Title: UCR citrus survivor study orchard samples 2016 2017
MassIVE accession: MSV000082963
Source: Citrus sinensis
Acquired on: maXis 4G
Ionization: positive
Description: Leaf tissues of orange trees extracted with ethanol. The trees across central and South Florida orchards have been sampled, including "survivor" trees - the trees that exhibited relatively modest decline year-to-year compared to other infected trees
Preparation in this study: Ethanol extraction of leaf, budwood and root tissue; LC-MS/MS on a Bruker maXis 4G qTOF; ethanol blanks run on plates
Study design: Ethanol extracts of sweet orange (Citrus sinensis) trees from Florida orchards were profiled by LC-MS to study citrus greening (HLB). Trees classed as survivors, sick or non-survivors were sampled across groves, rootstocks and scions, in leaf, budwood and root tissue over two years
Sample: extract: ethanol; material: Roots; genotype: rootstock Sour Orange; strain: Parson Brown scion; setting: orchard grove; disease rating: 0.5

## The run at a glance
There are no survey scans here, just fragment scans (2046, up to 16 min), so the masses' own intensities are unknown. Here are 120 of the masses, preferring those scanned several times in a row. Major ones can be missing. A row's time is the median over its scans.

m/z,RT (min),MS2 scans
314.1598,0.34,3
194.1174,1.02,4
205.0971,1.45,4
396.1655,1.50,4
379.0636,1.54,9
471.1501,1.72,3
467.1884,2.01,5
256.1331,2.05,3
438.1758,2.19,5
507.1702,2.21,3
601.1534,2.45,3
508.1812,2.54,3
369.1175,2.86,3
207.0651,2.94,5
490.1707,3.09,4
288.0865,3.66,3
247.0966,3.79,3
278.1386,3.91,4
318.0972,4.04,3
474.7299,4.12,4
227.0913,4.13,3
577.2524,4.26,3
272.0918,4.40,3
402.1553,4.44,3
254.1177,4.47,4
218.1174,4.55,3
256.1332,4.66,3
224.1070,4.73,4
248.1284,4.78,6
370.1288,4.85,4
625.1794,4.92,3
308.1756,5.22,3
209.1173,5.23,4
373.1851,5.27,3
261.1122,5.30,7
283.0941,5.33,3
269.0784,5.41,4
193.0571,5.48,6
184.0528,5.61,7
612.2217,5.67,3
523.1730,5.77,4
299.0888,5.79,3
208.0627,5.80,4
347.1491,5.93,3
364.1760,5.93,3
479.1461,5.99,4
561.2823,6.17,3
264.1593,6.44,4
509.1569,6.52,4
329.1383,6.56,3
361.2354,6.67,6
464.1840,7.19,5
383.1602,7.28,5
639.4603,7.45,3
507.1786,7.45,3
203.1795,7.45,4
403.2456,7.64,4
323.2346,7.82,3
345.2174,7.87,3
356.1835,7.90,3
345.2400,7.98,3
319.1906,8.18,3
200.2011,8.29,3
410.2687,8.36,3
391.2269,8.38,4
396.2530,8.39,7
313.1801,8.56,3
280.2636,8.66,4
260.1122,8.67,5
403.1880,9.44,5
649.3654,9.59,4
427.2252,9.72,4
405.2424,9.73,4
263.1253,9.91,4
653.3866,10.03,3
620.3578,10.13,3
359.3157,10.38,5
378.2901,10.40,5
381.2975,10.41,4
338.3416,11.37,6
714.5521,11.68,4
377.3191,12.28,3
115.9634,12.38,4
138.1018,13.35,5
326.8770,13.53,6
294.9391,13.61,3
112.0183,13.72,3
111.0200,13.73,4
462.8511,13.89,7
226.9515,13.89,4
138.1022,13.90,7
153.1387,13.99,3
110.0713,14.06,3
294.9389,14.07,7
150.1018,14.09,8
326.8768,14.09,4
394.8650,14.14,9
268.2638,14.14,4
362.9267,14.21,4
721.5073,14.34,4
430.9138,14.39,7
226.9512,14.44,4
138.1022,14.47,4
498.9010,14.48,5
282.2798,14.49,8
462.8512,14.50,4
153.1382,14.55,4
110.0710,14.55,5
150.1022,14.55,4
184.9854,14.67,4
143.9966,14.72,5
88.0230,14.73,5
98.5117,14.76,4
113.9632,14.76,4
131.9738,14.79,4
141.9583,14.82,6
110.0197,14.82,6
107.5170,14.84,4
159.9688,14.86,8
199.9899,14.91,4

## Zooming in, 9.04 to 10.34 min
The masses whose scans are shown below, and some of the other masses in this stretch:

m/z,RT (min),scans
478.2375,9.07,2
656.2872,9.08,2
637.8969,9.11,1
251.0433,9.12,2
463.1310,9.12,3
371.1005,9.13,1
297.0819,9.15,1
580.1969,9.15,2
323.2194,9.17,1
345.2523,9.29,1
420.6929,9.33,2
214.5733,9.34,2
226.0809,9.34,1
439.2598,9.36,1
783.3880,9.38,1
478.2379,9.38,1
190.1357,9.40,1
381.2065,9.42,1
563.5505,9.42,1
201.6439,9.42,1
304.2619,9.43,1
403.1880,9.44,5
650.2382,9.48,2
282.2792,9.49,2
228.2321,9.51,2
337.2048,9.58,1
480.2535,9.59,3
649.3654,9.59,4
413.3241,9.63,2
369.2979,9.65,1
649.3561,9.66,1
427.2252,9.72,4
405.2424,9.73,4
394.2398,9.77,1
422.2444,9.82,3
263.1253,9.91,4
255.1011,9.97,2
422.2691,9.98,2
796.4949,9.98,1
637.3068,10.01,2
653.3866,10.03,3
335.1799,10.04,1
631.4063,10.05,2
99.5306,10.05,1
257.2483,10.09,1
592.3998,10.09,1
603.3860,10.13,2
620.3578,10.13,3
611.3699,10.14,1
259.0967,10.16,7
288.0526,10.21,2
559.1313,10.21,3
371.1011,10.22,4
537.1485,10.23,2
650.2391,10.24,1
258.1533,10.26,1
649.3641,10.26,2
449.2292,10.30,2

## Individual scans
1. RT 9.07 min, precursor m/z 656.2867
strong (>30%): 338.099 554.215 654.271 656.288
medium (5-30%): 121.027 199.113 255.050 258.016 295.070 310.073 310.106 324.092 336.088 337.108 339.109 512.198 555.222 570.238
No confident match or formula.

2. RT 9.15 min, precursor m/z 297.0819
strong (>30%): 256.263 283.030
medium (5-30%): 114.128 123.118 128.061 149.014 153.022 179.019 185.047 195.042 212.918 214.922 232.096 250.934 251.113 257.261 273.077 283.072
By mass alone: 123.118 C9H15+.

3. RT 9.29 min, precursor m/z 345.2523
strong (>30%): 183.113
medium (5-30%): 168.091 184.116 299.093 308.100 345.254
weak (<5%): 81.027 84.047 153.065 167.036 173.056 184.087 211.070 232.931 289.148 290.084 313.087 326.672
Tentative formulas, best first: C21H33N2O2+ 0.09.

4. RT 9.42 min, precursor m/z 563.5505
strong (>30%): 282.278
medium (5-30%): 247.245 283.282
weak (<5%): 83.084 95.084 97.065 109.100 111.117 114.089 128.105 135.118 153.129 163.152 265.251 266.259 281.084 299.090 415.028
Composition C36H71N2O2+; not identified further. Class: Fatty Acyls.
Peak assignments:
- 111.117 C8H15+
- 282.278 C18H36NO+

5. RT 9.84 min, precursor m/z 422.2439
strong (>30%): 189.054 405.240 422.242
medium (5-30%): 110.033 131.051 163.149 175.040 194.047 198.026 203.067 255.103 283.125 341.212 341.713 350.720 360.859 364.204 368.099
By mass alone: 163.149 C12H19+, 110.033 C4H4N3O+.

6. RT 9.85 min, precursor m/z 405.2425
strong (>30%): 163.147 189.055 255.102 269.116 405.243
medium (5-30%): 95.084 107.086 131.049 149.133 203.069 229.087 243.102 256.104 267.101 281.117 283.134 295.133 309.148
Tentative formulas, best first: C27H33O3+ 0.64. Under C27H33O3+: fragment formulas: 309.148 C20H21O3+, 295.133 C19H19O3+, 283.134 C18H19O3+, 281.117 C18H17O3+, 269.116 C17H17O3+, 267.101 C17H15O3+, 255.102 C16H15O3+, 243.102 C15H15O3+, 229.087 C14H13O3+, 203.069 C12H11O3+, 189.055 C11H9O3+, 163.147 C12H19+, 149.133 C11H17+, 131.049 C9H7O+, 107.086 C8H11+, 95.084 C7H11+.

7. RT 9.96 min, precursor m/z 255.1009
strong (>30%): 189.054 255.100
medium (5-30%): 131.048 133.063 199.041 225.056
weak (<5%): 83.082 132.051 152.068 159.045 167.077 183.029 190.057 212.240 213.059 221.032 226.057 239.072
Tentative composition C16H15O3+. Class: Coumarins and derivatives.
Peak assignments:
- 131.048 C9H7O+
- 133.063 C9H9O+
- 159.045 C10H7O2+ (loss of C6H8O)
- 189.054 C11H9O3+ (loss of C5H6)
- 225.056 C14H9O3+ (loss of C2H6)
- 255.100 C16H15O3+ (precursor)

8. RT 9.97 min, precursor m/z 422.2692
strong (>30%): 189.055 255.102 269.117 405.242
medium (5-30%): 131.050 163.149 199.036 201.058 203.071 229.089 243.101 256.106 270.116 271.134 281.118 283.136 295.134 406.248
Tentative formulas, best first: C27H36NO3+ 0.73. Under C27H36NO3+: fragments: 405.242 C27H33O3+, 295.134 C19H19O3+, 281.118 C18H17O3+, 271.134 C17H19O3+, 269.117 C17H17O3+, 255.102 C16H15O3+, 243.101 C15H15O3+, 203.071 C12H11O3+, 189.055 C11H9O3+, 163.149 C12H19+, 131.050 C9H7O+. Mass differences fit NH3 to 405.242.

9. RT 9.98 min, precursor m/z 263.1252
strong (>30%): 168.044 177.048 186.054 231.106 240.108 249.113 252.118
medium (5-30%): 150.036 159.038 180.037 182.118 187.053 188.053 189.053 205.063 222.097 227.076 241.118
Tentative composition C15H19O4+. This ion alone may not settle the call. Much of the strong signal is not assigned to this ion.

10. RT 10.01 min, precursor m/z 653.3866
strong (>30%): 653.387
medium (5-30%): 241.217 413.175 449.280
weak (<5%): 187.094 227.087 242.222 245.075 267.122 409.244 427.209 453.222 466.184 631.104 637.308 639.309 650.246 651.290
Likely formula C33H58O11 ([M+Na]+, ion C33H58NaO11+). This scan alone may not settle the call.
Peak assignments:
- 187.094 C7H16NaO4+
- 227.087 C18H11+
- 241.217 C15H29O2+
- 409.244 C19H37O9+
- 413.175 C18H30NaO9+
- 653.387 C33H58NaO11+ (precursor)

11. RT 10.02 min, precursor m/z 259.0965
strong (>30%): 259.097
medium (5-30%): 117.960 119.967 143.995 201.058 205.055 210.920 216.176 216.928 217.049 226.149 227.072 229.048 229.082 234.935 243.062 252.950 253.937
Composition C15H15O4+; not identified further.

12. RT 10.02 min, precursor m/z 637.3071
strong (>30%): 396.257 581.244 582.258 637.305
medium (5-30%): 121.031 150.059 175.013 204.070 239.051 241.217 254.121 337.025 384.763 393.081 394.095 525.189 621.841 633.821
Tentative composition C23H46N6NaO13+. This scan alone may not settle the call.
Peak assignments:
- 241.217 C15H29O2+
- 254.121 C8H17N5NaO3+
- 637.305 C23H46N6NaO13+ (precursor)
Structure candidates for C23H46N6O13 [M+Na]+, most likely first:
- Neomycin, NCC1OC(OC2C(CO)OC(OC3C(O)C(N)CC(N)C3OC3OC(CN)C(O)C(O)C3N)C2O)C(N)C(O)C1O (16%)
- not listed (84%)

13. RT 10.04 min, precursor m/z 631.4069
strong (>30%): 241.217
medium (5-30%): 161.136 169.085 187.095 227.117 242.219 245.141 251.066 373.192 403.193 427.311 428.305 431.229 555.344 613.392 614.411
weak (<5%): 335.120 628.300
Appears at about the same time as scan 10, and together they fit one molecule, C33H58O11, as [M+Na]+ there and [M+H]+ here. So this ion is probably C33H59O11+.
Peak assignments:
- 169.085 C9H13O3+
- 187.095 C9H15O4+
- 241.217 C15H29O2+
- 403.193 C19H31O9+
- 431.229 C21H35O9+
- 613.392 C33H57O10+ (loss of H2O)

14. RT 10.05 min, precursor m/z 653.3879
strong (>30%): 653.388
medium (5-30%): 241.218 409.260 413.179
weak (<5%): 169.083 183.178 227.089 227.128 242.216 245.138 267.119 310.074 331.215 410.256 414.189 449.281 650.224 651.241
Likely formula C33H58O11 ([M+Na]+, ion C33H58NaO11+). This scan alone may not settle the call.
Peak assignments:
- 169.083 C7H14NaO3+
- 227.128 C12H19O4+
- 245.138 C12H21O5+
- 267.119 C12H20NaO5+
- 409.260 C23H37O6+
- 653.388 C33H58NaO11+ (precursor)

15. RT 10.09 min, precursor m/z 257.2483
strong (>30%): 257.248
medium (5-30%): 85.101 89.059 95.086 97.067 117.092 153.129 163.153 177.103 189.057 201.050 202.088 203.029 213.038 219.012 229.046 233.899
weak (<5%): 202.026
Tentative composition C16H33O2+.

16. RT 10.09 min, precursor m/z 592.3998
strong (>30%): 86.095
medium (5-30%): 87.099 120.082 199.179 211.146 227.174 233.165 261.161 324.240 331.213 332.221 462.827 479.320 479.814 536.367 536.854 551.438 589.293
By mass alone: 86.095 C5H12N+.

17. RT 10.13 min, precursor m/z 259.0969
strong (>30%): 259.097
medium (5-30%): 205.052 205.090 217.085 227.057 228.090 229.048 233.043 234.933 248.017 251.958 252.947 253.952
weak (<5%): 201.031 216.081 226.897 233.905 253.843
Composition C15H15O4+; not identified further. This scan alone may not settle the call.

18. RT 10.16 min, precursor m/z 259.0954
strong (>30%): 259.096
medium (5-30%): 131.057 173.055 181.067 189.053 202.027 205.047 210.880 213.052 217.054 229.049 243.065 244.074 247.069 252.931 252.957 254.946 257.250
Composition C15H15O4+; not identified further. This scan alone may not settle the call.

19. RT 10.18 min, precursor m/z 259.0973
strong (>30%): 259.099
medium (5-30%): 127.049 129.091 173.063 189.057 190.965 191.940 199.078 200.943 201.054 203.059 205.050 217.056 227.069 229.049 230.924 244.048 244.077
Mass differences fit CH4O to 227.069, C2H4O2 to 199.078.

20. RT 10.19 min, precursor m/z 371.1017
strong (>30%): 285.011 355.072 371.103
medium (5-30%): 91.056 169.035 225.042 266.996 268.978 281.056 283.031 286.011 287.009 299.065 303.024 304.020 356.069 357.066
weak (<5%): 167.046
Likely siloxane background ion.

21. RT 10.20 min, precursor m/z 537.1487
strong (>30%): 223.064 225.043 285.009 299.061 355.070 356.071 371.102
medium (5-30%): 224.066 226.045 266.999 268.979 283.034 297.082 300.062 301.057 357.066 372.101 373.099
Likely siloxane background ion.

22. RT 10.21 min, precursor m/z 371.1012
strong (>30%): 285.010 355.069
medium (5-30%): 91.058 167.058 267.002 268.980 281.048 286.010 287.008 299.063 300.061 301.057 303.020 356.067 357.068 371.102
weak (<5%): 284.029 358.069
Likely siloxane background ion.

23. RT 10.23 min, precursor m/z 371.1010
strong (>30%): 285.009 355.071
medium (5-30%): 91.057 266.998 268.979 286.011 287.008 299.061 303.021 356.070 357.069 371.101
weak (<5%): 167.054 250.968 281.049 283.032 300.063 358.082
Likely siloxane background ion.

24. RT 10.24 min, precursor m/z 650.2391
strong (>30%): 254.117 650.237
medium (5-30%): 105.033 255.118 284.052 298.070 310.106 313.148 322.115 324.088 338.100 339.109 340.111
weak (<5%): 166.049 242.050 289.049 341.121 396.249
Tentative formulas, best first: C38H36NO9+ 0.18.

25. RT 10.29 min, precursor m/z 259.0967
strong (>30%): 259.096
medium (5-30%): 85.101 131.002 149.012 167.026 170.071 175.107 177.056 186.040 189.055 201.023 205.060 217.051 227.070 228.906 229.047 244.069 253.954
Composition C15H15O4+; not identified further.

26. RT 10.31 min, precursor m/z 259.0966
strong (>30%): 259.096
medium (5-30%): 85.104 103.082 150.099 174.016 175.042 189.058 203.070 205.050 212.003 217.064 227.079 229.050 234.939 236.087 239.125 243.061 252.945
Composition C15H15O4+; not identified further. This scan alone may not settle the call.

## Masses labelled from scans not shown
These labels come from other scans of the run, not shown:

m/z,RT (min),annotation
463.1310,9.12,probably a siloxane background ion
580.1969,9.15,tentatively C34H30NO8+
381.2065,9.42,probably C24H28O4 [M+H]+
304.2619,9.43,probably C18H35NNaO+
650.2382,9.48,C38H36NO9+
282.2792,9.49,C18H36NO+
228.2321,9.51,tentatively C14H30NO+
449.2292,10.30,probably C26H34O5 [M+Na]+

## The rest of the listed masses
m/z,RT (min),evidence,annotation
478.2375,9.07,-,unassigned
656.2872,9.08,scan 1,unassigned
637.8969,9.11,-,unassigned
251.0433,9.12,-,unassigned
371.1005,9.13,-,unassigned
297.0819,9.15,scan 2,unassigned
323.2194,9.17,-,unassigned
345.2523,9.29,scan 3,unassigned
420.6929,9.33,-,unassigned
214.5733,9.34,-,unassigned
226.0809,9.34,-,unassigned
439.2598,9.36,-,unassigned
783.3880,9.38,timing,probably [2M+Na]+ of the molecule that gives 381.2065 (C24H28O4)
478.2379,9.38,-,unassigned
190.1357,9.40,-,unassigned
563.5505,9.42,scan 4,C36H71N2O2+
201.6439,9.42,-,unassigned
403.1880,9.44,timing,probably [M+Na]+ of the molecule that gives 381.2065 (C24H28O4)
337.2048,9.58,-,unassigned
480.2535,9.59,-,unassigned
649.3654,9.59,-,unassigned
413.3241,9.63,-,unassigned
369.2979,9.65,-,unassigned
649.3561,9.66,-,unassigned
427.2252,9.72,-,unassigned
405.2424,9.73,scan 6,unassigned
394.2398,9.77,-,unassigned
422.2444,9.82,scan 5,unassigned
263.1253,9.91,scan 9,tentatively C15H19O4+ (the spectrum may be mixed)
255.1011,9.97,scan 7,tentatively C16H15O3+
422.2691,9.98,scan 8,unassigned
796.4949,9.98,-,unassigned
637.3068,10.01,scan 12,tentatively C23H46N6NaO13+
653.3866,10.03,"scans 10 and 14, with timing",probably [M+Na]+ of the molecule that gives 631.4063 (C33H58O11)
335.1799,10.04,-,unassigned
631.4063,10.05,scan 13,probably C33H58O11 [M+H]+
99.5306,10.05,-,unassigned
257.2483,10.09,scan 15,tentatively C16H33O2+
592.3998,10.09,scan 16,unassigned
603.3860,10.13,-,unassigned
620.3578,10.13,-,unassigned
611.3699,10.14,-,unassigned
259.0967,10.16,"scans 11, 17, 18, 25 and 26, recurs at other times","probably C15H15O4+ (perhaps background, or a peak's tail)"
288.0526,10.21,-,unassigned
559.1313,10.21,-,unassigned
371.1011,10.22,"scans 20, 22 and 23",probably a siloxane background ion
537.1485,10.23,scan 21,probably a siloxane background ion
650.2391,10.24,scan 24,unassigned
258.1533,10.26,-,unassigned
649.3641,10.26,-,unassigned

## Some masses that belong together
- At 9.42 min, 3 masses probably come from one molecule, C24H28O4: 381.2065 [M+H]+, 403.1880 [M+Na]+ and 783.3880 [2M+Na]+.
- At 10.05 min, 2 masses probably come from one molecule, C33H58O11: 631.4063 [M+H]+ and 653.3866 [M+Na]+.